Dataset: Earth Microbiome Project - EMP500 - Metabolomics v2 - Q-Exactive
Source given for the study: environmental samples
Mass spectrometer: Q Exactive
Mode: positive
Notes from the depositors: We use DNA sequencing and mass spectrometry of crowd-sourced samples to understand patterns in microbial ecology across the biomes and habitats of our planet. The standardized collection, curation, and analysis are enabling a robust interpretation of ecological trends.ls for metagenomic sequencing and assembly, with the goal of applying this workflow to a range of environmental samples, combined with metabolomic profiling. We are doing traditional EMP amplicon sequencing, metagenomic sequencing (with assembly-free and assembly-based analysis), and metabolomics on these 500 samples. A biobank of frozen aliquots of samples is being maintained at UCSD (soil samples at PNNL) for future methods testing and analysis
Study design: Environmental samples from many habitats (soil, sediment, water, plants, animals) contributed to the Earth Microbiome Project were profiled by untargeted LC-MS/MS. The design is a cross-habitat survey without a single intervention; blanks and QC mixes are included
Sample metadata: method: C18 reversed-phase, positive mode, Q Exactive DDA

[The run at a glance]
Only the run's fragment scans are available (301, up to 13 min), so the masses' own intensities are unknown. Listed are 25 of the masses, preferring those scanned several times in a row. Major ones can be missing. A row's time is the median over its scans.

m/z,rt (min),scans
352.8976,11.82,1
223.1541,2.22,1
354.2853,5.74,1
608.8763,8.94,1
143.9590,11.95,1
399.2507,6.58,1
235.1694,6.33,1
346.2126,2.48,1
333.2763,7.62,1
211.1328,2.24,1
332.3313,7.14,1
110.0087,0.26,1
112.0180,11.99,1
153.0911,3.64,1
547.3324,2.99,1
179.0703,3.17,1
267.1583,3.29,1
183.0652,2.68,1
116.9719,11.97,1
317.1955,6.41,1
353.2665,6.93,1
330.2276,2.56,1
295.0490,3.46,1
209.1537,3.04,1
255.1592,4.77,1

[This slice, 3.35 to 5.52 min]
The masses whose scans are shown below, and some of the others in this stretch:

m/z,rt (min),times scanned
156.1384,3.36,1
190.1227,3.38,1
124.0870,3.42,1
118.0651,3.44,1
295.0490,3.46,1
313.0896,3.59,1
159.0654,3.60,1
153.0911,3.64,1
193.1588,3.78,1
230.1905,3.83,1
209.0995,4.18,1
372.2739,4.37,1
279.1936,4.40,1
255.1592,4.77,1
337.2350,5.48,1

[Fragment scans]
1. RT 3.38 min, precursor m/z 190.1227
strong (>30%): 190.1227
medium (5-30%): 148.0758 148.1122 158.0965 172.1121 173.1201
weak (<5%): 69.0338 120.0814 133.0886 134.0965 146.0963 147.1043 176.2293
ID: Ion formula C12H16NO+; adduct and structure open. Confidence 0.99.
Peak formulas, by exact mass:
  69.0338 C4H5O+
  120.0814 C8H10N+ (loss of C4H6O)
  134.0965 C9H12N+ (loss of C3H4O)
  146.0963 C10H12N+ (loss of C2H4O)
  148.0758 C9H10NO+ (loss of C3H6)
  148.1122 C10H14N+ (loss of C2H2O)
  158.0965 C11H12N+ (loss of CH4O)
  172.1121 C12H14N+ (loss of H2O)
  173.1201 C12H15N+•
  190.1227 precursor

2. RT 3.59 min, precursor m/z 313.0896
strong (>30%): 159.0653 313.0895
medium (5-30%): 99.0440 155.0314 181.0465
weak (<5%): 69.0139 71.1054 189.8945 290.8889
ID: Ion C12H18NaO8+, likely [M+Na]+ of C12H18O8; structure open. Confidence 0.98.
Peak formulas, by exact mass:
  99.0440 C5H7O2+
  155.0314 C5H8NaO4+
  159.0653 C7H11O4+
  181.0465 C7H10NaO4+
  313.0895 precursor
Chance of each structure for C12H18O8 [M+Na]+:
  COC(=O)CCC(=O)OCCOC(=O)CCC(=O)OC, p=0.17
  2-(2-acetyloxypropanoyloxy)ethyl 2-acetyloxypropanoate, CC(=O)OC(C)C(=O)OCCOC(=O)C(C)OC(C)=O, p=0.11
  2,3-diacetyloxypropyl 2-acetyloxypropanoate, CC(=O)OCC(COC(=O)C(C)OC(C)=O)OC(C)=O, p=0.10
  2-(3-acetyloxypropanoyloxy)ethyl 3-acetyloxypropanoate, CC(=O)OCCC(=O)OCCOC(=O)CCOC(C)=O, p=0.09
  something else, p=0.53

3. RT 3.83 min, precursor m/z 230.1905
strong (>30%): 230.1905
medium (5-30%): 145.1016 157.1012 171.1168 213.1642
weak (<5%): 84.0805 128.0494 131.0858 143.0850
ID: Ion formula C16H24N+; adduct and structure open. Confidence 0.99.
Peak formulas, by exact mass:
  84.0805 C5H10N+
  131.0858 C10H11+ (loss of C6H13N)
  143.0850 C11H11+ (loss of C5H13N)
  145.1016 C11H13+ (loss of C5H11N)
  157.1012 C12H13+ (loss of C4H11N)
  171.1168 C13H15+ (loss of C3H9N)
  213.1642 C16H21+ (loss of NH3)
  230.1905 precursor

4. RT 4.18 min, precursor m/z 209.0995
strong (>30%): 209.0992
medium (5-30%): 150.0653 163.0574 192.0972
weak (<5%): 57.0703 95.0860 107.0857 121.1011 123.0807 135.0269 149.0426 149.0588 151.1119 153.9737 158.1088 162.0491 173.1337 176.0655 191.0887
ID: Ion formula C12H17OS+; adduct and structure open. Confidence 0.99.
Peak formulas, by exact mass:
  57.0703 C4H9+
  95.0860 C7H11+
  107.0857 C8H11+
  121.1011 C9H13+ (loss of C3H4OS)
  123.0807 C8H11O+ (loss of C4H6S)
  135.0269 C8H7S+ (loss of C4H10O)
  149.0426 C9H9S+ (loss of C3H8O)
  151.1119 C10H15O+ (loss of C2H2S)
  158.1088 C12H14+•
  162.0491 C10H10S+•
  163.0574 C10H11S+ (loss of C2H6O)
  176.0655 C11H12S+•
  191.0887 C12H15S+ (loss of H2O)
  192.0972 C12H16S+•
  209.0992 precursor

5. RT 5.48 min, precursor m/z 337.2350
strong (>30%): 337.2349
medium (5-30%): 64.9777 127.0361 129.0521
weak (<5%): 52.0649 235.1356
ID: Tentative composition C18H34NaO4+. This scan alone may not settle the call.

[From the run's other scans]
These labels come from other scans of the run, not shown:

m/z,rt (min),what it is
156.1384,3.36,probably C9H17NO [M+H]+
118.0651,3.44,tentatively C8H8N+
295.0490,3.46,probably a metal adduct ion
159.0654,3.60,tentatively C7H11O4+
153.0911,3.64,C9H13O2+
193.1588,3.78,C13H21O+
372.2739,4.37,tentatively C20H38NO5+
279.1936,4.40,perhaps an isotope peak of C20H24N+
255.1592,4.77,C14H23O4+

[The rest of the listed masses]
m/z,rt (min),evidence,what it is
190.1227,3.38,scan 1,C12H16NO+
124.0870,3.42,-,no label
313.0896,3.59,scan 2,probably C12H18O8 [M+Na]+
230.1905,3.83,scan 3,C16H24N+
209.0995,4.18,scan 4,C12H17OS+
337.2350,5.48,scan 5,tentatively C18H34NaO4+